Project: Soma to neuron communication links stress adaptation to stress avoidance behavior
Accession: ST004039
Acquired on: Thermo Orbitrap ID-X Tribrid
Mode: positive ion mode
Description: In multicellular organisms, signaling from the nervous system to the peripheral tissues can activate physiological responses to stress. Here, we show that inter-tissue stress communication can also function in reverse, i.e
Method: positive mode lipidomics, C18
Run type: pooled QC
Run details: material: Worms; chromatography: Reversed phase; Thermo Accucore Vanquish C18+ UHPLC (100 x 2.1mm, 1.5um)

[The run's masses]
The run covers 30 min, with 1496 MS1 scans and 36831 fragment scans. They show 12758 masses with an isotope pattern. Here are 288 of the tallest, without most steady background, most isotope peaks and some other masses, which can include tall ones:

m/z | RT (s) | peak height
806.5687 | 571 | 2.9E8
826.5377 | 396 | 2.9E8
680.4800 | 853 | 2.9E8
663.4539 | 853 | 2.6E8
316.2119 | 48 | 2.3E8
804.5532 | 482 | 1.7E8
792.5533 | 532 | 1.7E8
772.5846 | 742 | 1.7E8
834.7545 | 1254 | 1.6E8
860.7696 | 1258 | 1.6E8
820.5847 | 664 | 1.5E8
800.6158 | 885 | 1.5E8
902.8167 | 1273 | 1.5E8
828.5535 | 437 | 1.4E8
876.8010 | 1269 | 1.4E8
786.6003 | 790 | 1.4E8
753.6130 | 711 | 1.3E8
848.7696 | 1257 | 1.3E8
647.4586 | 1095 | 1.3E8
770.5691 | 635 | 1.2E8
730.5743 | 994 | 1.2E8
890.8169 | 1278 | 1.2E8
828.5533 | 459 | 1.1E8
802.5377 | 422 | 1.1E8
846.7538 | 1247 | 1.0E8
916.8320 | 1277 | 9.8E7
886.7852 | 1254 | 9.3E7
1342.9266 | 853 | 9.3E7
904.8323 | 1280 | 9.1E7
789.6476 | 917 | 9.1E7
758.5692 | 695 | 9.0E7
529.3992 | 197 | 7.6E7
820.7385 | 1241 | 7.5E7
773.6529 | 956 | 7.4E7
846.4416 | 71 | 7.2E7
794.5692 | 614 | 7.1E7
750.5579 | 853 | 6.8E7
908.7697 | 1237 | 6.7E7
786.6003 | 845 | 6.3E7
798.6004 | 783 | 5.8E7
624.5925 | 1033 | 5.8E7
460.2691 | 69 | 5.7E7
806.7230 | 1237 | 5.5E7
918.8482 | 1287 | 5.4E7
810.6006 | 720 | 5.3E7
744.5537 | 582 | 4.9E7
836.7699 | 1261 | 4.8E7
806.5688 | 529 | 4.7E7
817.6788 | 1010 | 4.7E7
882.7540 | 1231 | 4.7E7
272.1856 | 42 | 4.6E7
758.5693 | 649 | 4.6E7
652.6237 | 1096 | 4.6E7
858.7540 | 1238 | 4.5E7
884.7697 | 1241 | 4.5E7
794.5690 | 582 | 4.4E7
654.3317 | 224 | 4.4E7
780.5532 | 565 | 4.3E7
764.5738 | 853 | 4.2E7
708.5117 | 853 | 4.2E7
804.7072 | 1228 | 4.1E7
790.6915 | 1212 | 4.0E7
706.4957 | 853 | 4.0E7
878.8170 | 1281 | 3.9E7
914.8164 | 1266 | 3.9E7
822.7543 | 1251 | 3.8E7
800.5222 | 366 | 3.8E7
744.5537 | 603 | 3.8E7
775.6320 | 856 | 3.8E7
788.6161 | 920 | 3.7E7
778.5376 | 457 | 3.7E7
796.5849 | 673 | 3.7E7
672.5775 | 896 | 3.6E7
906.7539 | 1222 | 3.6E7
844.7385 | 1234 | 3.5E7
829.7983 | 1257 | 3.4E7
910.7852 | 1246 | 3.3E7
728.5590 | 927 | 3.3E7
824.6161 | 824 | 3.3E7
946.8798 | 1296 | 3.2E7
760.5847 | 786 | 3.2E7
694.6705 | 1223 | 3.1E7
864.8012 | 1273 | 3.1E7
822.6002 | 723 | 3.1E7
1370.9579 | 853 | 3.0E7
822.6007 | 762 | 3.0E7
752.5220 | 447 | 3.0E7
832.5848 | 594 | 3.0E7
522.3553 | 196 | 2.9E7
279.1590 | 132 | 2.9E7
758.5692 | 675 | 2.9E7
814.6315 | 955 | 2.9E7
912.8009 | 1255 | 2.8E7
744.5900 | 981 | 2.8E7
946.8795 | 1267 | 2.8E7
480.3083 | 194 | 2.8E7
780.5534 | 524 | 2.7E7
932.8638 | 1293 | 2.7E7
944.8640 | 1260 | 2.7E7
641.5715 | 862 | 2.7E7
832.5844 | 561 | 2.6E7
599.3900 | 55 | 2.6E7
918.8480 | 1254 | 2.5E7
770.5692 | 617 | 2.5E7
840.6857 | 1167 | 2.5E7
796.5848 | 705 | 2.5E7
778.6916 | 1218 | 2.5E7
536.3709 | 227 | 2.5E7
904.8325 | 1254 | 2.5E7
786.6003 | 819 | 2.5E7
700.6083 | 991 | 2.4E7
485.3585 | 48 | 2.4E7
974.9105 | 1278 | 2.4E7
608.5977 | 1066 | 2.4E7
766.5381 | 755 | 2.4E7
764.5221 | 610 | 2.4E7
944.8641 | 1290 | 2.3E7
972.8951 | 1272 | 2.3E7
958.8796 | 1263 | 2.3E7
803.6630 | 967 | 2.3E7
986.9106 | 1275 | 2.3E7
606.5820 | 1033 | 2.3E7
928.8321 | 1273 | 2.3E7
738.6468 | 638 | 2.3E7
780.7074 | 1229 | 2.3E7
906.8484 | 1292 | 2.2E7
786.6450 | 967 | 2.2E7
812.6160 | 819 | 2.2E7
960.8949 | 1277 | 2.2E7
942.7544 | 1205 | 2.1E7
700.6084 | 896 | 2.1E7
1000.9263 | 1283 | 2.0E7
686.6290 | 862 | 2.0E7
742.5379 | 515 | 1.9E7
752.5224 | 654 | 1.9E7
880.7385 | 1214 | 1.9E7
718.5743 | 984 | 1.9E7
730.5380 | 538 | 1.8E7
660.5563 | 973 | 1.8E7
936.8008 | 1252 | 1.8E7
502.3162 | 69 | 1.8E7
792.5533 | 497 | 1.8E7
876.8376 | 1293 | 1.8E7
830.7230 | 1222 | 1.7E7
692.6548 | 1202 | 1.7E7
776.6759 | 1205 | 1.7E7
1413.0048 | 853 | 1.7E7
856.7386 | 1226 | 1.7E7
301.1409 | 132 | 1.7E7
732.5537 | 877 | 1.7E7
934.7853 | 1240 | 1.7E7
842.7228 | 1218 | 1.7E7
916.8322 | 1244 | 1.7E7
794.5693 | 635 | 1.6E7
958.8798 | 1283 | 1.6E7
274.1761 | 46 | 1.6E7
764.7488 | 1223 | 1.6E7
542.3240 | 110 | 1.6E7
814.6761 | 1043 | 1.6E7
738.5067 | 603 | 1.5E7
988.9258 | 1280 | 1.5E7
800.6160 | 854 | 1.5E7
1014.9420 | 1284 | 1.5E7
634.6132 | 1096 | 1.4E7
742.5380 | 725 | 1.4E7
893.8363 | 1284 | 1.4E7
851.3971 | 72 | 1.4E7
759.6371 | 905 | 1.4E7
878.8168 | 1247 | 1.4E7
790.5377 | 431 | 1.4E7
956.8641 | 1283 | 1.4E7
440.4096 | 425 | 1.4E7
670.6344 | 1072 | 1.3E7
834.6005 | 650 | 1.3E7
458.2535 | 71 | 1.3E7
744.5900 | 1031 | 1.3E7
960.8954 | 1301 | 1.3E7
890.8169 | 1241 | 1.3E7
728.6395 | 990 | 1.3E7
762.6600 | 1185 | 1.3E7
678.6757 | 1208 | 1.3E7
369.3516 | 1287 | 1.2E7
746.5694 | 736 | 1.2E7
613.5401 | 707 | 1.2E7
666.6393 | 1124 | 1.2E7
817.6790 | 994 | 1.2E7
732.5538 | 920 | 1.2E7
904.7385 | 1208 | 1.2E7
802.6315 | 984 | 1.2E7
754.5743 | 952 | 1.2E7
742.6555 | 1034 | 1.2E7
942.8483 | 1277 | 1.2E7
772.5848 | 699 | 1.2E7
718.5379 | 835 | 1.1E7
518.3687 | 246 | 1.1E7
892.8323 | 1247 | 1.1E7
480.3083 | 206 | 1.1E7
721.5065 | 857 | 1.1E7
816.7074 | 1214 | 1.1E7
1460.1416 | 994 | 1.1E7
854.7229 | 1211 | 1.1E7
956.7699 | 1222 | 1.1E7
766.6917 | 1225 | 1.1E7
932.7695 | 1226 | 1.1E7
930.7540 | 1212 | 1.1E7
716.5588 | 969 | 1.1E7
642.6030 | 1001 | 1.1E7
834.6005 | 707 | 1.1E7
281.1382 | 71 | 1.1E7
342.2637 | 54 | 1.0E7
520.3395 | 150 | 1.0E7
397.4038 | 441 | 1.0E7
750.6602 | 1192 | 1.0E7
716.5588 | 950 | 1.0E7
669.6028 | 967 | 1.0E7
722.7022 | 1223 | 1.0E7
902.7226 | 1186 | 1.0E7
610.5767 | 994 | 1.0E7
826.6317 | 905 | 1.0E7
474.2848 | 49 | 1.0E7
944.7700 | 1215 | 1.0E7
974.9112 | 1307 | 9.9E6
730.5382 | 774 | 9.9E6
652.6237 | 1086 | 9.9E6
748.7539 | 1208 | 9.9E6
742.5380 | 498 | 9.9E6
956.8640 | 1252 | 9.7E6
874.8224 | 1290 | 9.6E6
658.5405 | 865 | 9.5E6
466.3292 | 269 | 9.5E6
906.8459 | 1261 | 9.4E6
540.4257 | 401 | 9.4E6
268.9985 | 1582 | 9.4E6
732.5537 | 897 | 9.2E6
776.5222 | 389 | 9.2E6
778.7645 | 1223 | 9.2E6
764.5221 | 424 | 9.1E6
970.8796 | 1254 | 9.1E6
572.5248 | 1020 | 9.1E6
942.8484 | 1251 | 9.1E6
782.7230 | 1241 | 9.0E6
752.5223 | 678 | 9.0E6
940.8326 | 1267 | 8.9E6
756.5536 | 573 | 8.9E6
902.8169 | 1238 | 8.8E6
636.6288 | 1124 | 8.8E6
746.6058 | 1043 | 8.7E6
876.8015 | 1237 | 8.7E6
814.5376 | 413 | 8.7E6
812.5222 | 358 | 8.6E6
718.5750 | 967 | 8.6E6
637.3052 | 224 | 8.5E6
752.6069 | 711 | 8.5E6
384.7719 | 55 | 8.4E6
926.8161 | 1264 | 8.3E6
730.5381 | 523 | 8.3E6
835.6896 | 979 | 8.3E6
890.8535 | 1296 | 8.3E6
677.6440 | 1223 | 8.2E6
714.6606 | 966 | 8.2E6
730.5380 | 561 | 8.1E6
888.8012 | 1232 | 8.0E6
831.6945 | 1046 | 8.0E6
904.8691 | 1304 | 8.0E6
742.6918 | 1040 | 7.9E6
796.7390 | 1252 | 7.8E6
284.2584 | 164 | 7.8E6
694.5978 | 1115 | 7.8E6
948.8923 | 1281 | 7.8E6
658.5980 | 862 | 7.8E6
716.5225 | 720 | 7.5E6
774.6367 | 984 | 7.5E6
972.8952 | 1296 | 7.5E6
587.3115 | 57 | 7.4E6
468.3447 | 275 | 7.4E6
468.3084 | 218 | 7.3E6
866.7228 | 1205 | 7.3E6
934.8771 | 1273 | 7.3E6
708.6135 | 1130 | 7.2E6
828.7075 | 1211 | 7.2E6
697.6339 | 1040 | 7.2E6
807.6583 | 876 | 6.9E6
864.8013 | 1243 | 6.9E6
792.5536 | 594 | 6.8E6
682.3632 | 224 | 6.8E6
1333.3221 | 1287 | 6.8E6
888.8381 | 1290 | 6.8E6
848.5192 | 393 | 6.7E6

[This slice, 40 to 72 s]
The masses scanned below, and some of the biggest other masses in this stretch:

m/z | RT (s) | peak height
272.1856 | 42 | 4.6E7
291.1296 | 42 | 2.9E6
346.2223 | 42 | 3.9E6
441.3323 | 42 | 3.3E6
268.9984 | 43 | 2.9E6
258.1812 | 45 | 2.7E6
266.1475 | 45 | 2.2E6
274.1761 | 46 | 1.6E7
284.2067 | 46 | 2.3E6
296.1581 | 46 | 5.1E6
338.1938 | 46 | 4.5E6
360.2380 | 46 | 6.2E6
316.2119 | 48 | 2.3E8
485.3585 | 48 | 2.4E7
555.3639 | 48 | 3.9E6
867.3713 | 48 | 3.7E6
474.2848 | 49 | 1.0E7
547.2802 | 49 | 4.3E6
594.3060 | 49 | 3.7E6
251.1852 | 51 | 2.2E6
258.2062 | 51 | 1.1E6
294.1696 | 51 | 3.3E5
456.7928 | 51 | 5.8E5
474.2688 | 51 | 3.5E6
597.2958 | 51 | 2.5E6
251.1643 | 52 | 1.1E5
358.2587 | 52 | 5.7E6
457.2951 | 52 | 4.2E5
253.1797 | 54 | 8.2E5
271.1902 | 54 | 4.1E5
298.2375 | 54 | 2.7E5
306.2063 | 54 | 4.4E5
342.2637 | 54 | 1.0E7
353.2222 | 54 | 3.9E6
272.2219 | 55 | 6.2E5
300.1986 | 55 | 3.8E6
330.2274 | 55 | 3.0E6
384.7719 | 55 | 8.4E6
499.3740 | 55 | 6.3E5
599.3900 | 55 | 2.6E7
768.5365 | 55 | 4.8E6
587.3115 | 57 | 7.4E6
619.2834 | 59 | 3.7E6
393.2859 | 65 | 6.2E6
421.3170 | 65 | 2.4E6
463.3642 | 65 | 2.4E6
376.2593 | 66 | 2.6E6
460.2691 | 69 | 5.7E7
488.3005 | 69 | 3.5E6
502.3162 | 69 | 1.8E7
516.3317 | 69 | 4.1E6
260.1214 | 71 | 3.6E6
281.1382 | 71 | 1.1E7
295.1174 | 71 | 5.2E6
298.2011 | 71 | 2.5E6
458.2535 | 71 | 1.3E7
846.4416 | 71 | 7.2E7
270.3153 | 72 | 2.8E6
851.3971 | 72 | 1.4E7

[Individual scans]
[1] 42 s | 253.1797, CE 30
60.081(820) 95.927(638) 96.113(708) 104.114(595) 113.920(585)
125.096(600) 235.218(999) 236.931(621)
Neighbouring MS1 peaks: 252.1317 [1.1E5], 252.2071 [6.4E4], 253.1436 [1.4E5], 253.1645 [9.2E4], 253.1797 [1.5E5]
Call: Tentative composition C15H25O3+. A better scan would help confirm this. The spectrum may be mixed.

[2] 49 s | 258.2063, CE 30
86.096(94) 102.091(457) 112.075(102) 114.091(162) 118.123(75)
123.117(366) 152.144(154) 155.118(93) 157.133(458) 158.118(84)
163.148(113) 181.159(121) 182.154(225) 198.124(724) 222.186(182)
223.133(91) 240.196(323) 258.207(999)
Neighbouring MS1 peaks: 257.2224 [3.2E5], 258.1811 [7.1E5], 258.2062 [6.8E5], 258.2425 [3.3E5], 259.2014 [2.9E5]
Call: Composition C14H28NO3+; not identified further. Estimated probability 0.91.
Fragment ions: m/z 258.207 C14H28NO3+ (precursor); m/z 240.196 C14H26NO2+ (loss of H2O); m/z 222.186 C14H24NO+ (loss of 2 H2O); m/z 182.154 C11H20NO+ (loss of C3H8O2); m/z 181.159 C12H21O+ (loss of C2H7NO2); m/z 163.148 C12H19+; m/z 158.118 C8H16NO2+; m/z 152.144 C10H18N+; m/z 123.117 C9H15+; m/z 118.123 C6H16NO+; m/z 114.091 C6H12NO+; m/z 112.075 C6H10NO+; m/z 102.091 C5H12NO+; m/z 86.096 C5H12N+

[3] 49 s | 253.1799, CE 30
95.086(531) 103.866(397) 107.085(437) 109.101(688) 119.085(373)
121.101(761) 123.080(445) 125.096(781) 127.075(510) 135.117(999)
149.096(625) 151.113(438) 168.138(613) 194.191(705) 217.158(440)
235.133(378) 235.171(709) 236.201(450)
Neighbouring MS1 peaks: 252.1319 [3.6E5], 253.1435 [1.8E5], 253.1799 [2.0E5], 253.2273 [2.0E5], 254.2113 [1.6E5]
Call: Composition C15H25O3+; not identified further. Estimated probability 0.99.
Fragment ions: m/z 217.158 C15H21O+ (loss of 2 H2O); m/z 149.096 C10H13O+; m/z 135.117 C10H15+; m/z 127.075 C7H11O2+; m/z 125.096 C8H13O+; m/z 123.080 C8H11O+; m/z 121.101 C9H13+; m/z 119.085 C9H11+; m/z 109.101 C8H13+; m/z 107.085 C8H11+; m/z 95.086 C7H11+

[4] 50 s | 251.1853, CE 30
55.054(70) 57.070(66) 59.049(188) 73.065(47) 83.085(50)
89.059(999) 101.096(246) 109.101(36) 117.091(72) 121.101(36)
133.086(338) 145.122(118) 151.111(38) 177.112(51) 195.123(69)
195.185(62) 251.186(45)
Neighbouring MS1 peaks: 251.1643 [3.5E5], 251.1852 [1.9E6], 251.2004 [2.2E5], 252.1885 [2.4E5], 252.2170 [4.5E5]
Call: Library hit: Tetraethyleneglycol monobutyl ether; C12H26O5; [M+H]+; CCCCOCCOCCOCCOCCO.
Fragment ions: m/z 251.186 C12H27O5+ (precursor); m/z 195.123 C8H19O5+ (*OCCOCCOCCOCCO); m/z 177.112 C8H17O4+ (*CCOCCOCCOCCO); m/z 145.122 C8H17O2+ (*CCOCCOCCCC); m/z 133.086 C6H13O3+ (*CCOCCOCCO); m/z 117.091 C6H13O2+ (*OCCOCCCC); m/z 101.096 C6H13O+ (*CCOCCCC); m/z 89.059 C4H9O2+ (*CCOCCO); m/z 83.085 C6H11+; m/z 73.065 C4H9O+ (*OCCCC); m/z 59.049 C3H7O+; m/z 57.070 C4H9+ (*CCCC); m/z 55.054 C4H7+

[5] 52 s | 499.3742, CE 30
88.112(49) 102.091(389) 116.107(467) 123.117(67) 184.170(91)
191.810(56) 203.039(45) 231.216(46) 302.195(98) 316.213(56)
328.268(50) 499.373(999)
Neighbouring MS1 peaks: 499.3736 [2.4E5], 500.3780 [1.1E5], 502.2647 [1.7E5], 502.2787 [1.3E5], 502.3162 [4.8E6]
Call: Ion C27H51N2O6+, likely [M+H]+ of C27H50N2O6; structure open. Estimated probability 0.93.
Fragment ions: m/z 499.373 C27H51N2O6+ (precursor); m/z 302.195 C15H28NO5+; m/z 123.117 C9H15+; m/z 116.107 C6H14NO+; m/z 102.091 C5H12NO+; m/z 88.112 C5H14N+

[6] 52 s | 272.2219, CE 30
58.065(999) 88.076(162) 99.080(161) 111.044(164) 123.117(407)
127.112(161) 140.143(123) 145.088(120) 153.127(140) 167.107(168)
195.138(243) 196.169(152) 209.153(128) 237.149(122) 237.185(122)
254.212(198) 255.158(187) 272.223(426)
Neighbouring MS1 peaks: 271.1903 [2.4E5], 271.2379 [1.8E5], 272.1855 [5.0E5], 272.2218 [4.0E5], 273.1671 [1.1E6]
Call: Composition C15H30NO3+; not identified further. Estimated probability 0.99.
Fragment ions: m/z 272.223 C15H30NO3+ (precursor); m/z 237.185 C15H25O2+ (loss of H2O + NH3); m/z 209.153 C13H21O2+; m/z 196.169 C12H22NO+ (loss of C3H8O2); m/z 195.138 C12H19O2+; m/z 153.127 C10H17O+; m/z 140.143 C9H18N+; m/z 127.112 C8H15O+; m/z 123.117 C9H15+; m/z 111.044 C6H7O2+; m/z 99.080 C6H11O+; m/z 88.076 C4H10NO+; m/z 58.065 C3H8N+

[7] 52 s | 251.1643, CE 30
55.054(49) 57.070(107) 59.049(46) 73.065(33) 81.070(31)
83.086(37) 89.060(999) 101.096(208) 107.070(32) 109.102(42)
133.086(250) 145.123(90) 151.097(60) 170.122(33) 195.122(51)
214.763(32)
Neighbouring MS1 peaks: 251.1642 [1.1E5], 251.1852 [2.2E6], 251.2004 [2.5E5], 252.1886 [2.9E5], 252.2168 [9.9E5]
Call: Ion C15H23O3+, likely [M+H]+ of C15H22O3; structure open. Estimated probability 0.96.
Fragment ions: m/z 145.123 C8H17O2+; m/z 109.102 C8H13+; m/z 101.096 C6H13O+; m/z 59.049 C3H7O+; m/z 57.070 C4H9+; m/z 55.054 C4H7+

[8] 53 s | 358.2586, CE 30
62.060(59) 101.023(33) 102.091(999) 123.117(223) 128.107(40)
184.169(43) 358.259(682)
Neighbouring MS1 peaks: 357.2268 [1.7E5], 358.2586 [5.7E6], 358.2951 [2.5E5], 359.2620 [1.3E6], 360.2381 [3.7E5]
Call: Tentative composition C19H36NO5+. Estimated probability 0.61.
Fragment ions: m/z 358.259 C19H36NO5+ (precursor); m/z 184.169 C11H22NO+; m/z 128.107 C7H14NO+; m/z 123.117 C9H15+; m/z 102.091 C5H12NO+; m/z 62.060 C2H8NO+
Candidates for C19H35NO5 [M+H]+, with the chance of each: 12% CCCCOC(=O)CCC(=O)OC1CC(C)(C)N(CCO)C(C)(C)C1 (in silico); 88% none of these

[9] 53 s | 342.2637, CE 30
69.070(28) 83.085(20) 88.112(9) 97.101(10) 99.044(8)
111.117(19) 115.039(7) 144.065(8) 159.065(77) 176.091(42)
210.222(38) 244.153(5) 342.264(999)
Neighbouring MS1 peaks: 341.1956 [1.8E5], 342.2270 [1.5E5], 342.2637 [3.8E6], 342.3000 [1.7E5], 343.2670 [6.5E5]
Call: Composition C19H36NO4+; not identified further. Estimated probability 0.97.
Fragment ions: m/z 342.264 C19H36NO4+ (precursor); m/z 244.153 C12H22NO4+ (loss of C7H14); m/z 210.222 C14H28N+; m/z 176.091 C7H14NO4+; m/z 159.065 C7H11O4+; m/z 144.065 C6H10NO3+; m/z 115.039 C5H7O3+; m/z 111.117 C8H15+; m/z 99.044 C5H7O2+; m/z 97.101 C7H13+; m/z 88.112 C5H14N+; m/z 83.085 C6H11+; m/z 69.070 C5H9+

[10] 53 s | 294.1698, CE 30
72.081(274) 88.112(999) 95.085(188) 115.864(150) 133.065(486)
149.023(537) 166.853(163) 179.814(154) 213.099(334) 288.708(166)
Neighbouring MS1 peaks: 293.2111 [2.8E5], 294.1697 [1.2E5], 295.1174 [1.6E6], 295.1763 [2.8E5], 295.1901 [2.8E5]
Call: Composition C16H24NO4+; not identified further. Another ion of the same compound would help confirm this. Estimated probability 0.93.
Fragment ions: m/z 213.099 C10H15NO4+•; m/z 149.023 C8H5O3+; m/z 133.065 C9H9O+; m/z 95.085 C7H11+

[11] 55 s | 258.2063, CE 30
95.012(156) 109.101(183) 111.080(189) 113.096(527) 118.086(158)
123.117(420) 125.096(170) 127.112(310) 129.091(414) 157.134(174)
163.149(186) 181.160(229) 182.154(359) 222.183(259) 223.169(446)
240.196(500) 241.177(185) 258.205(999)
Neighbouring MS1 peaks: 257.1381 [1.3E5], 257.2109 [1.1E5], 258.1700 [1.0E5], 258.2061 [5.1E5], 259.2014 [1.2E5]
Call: Composition C14H28NO3+; not identified further. Estimated probability 0.92.
Fragment ions: m/z 258.205 C14H28NO3+ (precursor); m/z 240.196 C14H26NO2+ (loss of H2O); m/z 223.169 C14H23O2+ (loss of H2O + NH3); m/z 182.154 C11H20NO+ (loss of C3H8O2); m/z 163.149 C12H19+; m/z 129.091 C7H13O2+; m/z 127.112 C8H15O+; m/z 125.096 C8H13O+; m/z 123.117 C9H15+; m/z 118.086 C5H12NO2+; m/z 113.096 C7H13O+; m/z 111.080 C7H11O+; m/z 109.101 C8H13+; m/z 95.012 C5H3O2+

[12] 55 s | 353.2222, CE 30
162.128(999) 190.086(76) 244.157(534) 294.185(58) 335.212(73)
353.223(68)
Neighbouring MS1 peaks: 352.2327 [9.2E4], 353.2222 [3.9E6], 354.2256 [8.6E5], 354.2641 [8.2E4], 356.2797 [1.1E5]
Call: Composition C22H29N2O2+; not identified further. Estimated probability 1.00. Likely class: Oxazinanes.
Fragment ions: m/z 353.223 C22H29N2O2+ (precursor); m/z 335.212 C22H27N2O+ (loss of H2O); m/z 294.185 C20H24NO+ (loss of C2H5NO); m/z 244.157 C15H20N2O+•; m/z 190.086 C11H12NO2+; m/z 162.128 C11H16N+

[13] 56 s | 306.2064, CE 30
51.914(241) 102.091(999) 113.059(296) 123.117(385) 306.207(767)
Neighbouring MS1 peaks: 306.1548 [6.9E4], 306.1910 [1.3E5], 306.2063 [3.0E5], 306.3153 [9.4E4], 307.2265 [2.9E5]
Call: Composition C18H28NO3+; not identified further. Estimated probability 0.99.
Fragment ions: m/z 306.207 C18H28NO3+ (precursor); m/z 123.117 C9H15+; m/z 113.059 C6H9O2+; m/z 102.091 C5H12NO+

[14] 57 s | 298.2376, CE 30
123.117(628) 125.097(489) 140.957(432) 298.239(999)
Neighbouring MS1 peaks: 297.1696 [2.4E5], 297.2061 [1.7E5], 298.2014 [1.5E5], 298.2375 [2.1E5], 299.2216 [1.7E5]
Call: Composition C17H32NO3+; not identified further. Estimated probability 0.94.
Fragment ions: m/z 298.239 C17H32NO3+ (precursor); m/z 125.097 C8H13O+; m/z 123.117 C9H15+

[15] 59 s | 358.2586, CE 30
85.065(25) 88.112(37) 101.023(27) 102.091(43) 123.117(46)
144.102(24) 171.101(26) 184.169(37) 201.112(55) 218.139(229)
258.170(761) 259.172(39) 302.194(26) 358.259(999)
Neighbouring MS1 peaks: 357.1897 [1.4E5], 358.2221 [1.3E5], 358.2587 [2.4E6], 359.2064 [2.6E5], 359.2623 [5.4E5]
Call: Ion C19H36NO5+, likely [M+H]+ of C19H35NO5; structure open. Estimated probability 0.94. Likely class: Fatty Acyls.
Fragment ions: m/z 358.259 C19H36NO5+ (precursor); m/z 258.170 C13H24NO4+; m/z 218.139 C10H20NO4+; m/z 201.112 C10H17O4+; m/z 184.169 C11H22NO+; m/z 123.117 C9H15+; m/z 102.091 C5H12NO+; m/z 88.112 C5H14N+
Candidates for C19H35NO5 [M+H]+, with the chance of each: 16% CCC(CC)(C(=O)OC)C(=O)OCCN1C(C)(C)CC(O)CC1(C)C; 13% CCCCOC(=O)CCC(=O)OCCN1C(C)(C)CC(O)CC1(C)C (in silico); 71% none of these

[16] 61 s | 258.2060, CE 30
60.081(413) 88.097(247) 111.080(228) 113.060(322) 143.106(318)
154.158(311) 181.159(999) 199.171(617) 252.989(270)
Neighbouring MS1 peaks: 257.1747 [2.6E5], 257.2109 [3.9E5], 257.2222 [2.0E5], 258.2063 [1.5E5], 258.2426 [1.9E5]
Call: Tentative composition C14H28NO3+. Estimated probability 0.87. The spectrum may be mixed.
Fragment ions: m/z 181.159 C12H21O+ (loss of C2H7NO2); m/z 154.158 C10H20N+; m/z 143.106 C8H15O2+; m/z 113.060 C6H9O2+; m/z 111.080 C7H11O+; m/z 60.081 C3H10N+

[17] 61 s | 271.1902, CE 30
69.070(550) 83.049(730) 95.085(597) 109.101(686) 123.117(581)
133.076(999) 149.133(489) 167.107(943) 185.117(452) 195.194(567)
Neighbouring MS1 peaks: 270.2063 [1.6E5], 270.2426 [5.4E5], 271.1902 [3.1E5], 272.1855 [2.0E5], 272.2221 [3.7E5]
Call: Tentative composition C15H27O4+. Estimated probability 0.63. The spectrum may be mixed.
Fragment ions: m/z 185.117 C10H17O3+ (loss of C5H10O); m/z 167.107 C10H15O2+; m/z 149.133 C11H17+; m/z 123.117 C9H15+; m/z 109.101 C8H13+; m/z 95.085 C7H11+; m/z 83.049 C5H7O+; m/z 69.070 C5H9+
Candidates for C15H26O4 [M+H]+, with the chance of each: 13% Harzianol, CC(=CCO)CC(C)CC(C)C(O)C1CCC(=O)O1; 87% none of these

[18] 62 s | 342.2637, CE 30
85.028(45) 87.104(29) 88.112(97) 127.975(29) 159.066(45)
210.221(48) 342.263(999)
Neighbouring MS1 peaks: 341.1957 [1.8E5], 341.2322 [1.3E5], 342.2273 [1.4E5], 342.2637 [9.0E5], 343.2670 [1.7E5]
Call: Composition C19H36NO4+; not identified further. A better scan would help confirm this. Estimated probability 0.95.
Fragment ions: m/z 342.263 C19H36NO4+ (precursor); m/z 210.221 C14H28N+; m/z 159.066 C7H11O4+; m/z 88.112 C5H14N+; m/z 85.028 C4H5O2+

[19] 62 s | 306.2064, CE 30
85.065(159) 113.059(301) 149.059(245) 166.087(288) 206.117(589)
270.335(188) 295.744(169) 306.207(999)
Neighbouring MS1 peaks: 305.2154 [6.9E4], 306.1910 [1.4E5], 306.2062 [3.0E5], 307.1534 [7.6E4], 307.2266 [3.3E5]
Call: Composition C18H28NO3+; not identified further. Estimated probability 0.98.
Fragment ions: m/z 306.207 C18H28NO3+ (precursor); m/z 206.117 C12H16NO2+; m/z 166.087 C9H12NO2+; m/z 149.059 C9H9O2+; m/z 113.059 C6H9O2+; m/z 85.065 C5H9O+

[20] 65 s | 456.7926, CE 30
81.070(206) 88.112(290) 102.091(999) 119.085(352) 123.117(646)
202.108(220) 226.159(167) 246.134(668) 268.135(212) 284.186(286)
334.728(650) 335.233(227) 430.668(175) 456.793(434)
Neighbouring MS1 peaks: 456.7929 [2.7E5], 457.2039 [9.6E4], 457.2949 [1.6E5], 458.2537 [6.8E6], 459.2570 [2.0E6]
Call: Small ions: 123.117 C9H15+, 119.085 C9H11+, 102.091 C5H12NO+, 88.112 C5H14N+, 81.070 C6H9+. No formula scored well. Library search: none.

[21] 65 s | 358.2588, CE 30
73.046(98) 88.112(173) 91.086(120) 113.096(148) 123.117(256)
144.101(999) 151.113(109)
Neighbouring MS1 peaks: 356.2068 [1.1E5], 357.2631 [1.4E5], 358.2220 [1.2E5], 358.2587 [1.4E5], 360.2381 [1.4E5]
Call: Tentative composition C19H36NO5+. Estimated probability 0.66.
Fragment ions: m/z 144.101 C7H14NO2+; m/z 123.117 C9H15+; m/z 113.096 C7H13O+; m/z 88.112 C5H14N+

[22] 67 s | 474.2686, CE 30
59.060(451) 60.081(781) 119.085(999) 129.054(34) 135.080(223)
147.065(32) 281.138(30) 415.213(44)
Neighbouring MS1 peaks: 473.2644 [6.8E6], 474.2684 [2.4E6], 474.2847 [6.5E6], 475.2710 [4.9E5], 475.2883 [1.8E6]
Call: Small ions: 135.080 C9H11O+, 119.085 C9H11+, 60.081 C3H10N+, 59.060 C2H7N2+. Tentative formulas, best first: C22H37N5NaO5+ 0.18. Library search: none. The spectrum may be mixed.

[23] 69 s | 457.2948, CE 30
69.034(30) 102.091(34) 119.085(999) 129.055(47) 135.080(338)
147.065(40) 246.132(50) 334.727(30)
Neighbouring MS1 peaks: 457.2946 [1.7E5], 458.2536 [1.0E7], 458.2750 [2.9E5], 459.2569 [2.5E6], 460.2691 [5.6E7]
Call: Tentative formulas, best first: C28H41O5+ 0.90. Assuming C28H41O5+: fragments: 147.065 C6H11O4+, 135.080 C9H11O+, 129.055 C6H9O3+, 119.085 C9H11+. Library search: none.

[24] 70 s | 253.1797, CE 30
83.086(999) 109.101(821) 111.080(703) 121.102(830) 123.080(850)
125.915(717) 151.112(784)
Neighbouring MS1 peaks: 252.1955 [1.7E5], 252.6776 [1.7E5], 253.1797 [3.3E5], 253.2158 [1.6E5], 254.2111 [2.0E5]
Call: Composition C15H25O3+; not identified further. Estimated probability 0.94.
Fragment ions: m/z 151.112 C10H15O+; m/z 123.080 C8H11O+; m/z 121.102 C9H13+; m/z 111.080 C7H11O+; m/z 109.101 C8H13+; m/z 83.086 C6H11+
Candidates for C15H24O3 [M+H]+, with the chance of each: 22% 2-Hydroxyisodavanone D, C=CC1(C)CCC(C(C)C(=O)C=CC(C)(C)O)O1; 6% C=CC1(C)CCC(C(C)C2C=CC(C)(C)OO2)O1; 72% none of these

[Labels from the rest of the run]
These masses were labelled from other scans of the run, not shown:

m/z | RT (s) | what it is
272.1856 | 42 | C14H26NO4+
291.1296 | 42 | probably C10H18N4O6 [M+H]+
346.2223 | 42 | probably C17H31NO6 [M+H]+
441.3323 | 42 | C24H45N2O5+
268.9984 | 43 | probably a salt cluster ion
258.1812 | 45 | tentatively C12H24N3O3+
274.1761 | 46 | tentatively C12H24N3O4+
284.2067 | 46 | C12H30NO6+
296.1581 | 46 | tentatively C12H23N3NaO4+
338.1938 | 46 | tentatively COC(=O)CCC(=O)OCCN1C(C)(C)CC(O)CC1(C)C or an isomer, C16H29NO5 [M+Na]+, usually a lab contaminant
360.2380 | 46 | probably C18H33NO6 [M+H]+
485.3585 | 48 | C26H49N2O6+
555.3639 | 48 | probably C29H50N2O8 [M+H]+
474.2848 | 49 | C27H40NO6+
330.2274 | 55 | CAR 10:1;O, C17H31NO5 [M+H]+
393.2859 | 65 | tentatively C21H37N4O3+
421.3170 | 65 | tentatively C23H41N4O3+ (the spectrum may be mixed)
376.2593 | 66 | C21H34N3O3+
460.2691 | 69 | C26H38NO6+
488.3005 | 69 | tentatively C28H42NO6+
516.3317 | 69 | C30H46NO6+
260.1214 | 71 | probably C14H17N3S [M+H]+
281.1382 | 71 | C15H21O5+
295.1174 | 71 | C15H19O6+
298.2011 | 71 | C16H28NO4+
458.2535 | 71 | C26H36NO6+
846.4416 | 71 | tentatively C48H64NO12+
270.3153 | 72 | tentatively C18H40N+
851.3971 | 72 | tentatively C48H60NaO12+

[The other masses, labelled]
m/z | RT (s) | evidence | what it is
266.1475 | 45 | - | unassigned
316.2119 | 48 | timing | probably [M+H]+ of the molecule that gives 338.1938 (tentatively COC(=O)CCC(=O)OCCN1C(C)(C)CC(O)CC1(C)C or an isomer), usually a lab contaminant
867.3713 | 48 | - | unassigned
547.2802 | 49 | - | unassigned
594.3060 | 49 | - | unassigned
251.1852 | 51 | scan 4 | putatively Tetraethyleneglycol monobutyl ether, C12H26O5 [M+H]+, usually a lab contaminant
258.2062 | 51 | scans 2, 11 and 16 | C14H28NO3+
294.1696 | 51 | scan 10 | probably C16H24NO4+
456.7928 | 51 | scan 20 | unassigned
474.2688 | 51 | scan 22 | unassigned
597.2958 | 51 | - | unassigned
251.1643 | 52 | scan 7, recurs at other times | probably C15H22O3 [M+H]+ (perhaps background, or a peak's tail)
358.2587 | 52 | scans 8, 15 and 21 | probably C19H35NO5 [M+H]+
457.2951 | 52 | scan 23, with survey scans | probably an isotope peak of 456.7928
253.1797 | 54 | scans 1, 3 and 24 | tentatively C15H25O3+ (the spectrum may be mixed)
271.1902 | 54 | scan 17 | tentatively C15H27O4+ (the spectrum may be mixed)
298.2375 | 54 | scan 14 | C17H32NO3+
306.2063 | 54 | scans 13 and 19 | C18H28NO3+
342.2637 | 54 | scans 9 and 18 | C19H36NO4+
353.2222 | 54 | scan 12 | C22H29N2O2+
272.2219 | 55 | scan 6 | C15H30NO3+
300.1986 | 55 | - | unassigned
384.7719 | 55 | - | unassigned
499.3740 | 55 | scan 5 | probably C27H50N2O6 [M+H]+
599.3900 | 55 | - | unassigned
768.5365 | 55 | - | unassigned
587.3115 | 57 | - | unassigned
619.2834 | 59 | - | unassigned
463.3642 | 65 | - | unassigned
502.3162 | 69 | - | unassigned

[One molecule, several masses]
- At 46 s, 2 masses probably come from one molecule, tentatively COC(=O)CCC(=O)OCCN1C(C)(C)CC(O)CC1(C)C or an isomer (C16H29NO5), usually a lab contaminant: 338.1938 [M+Na]+ and 316.2119 [M+H]+.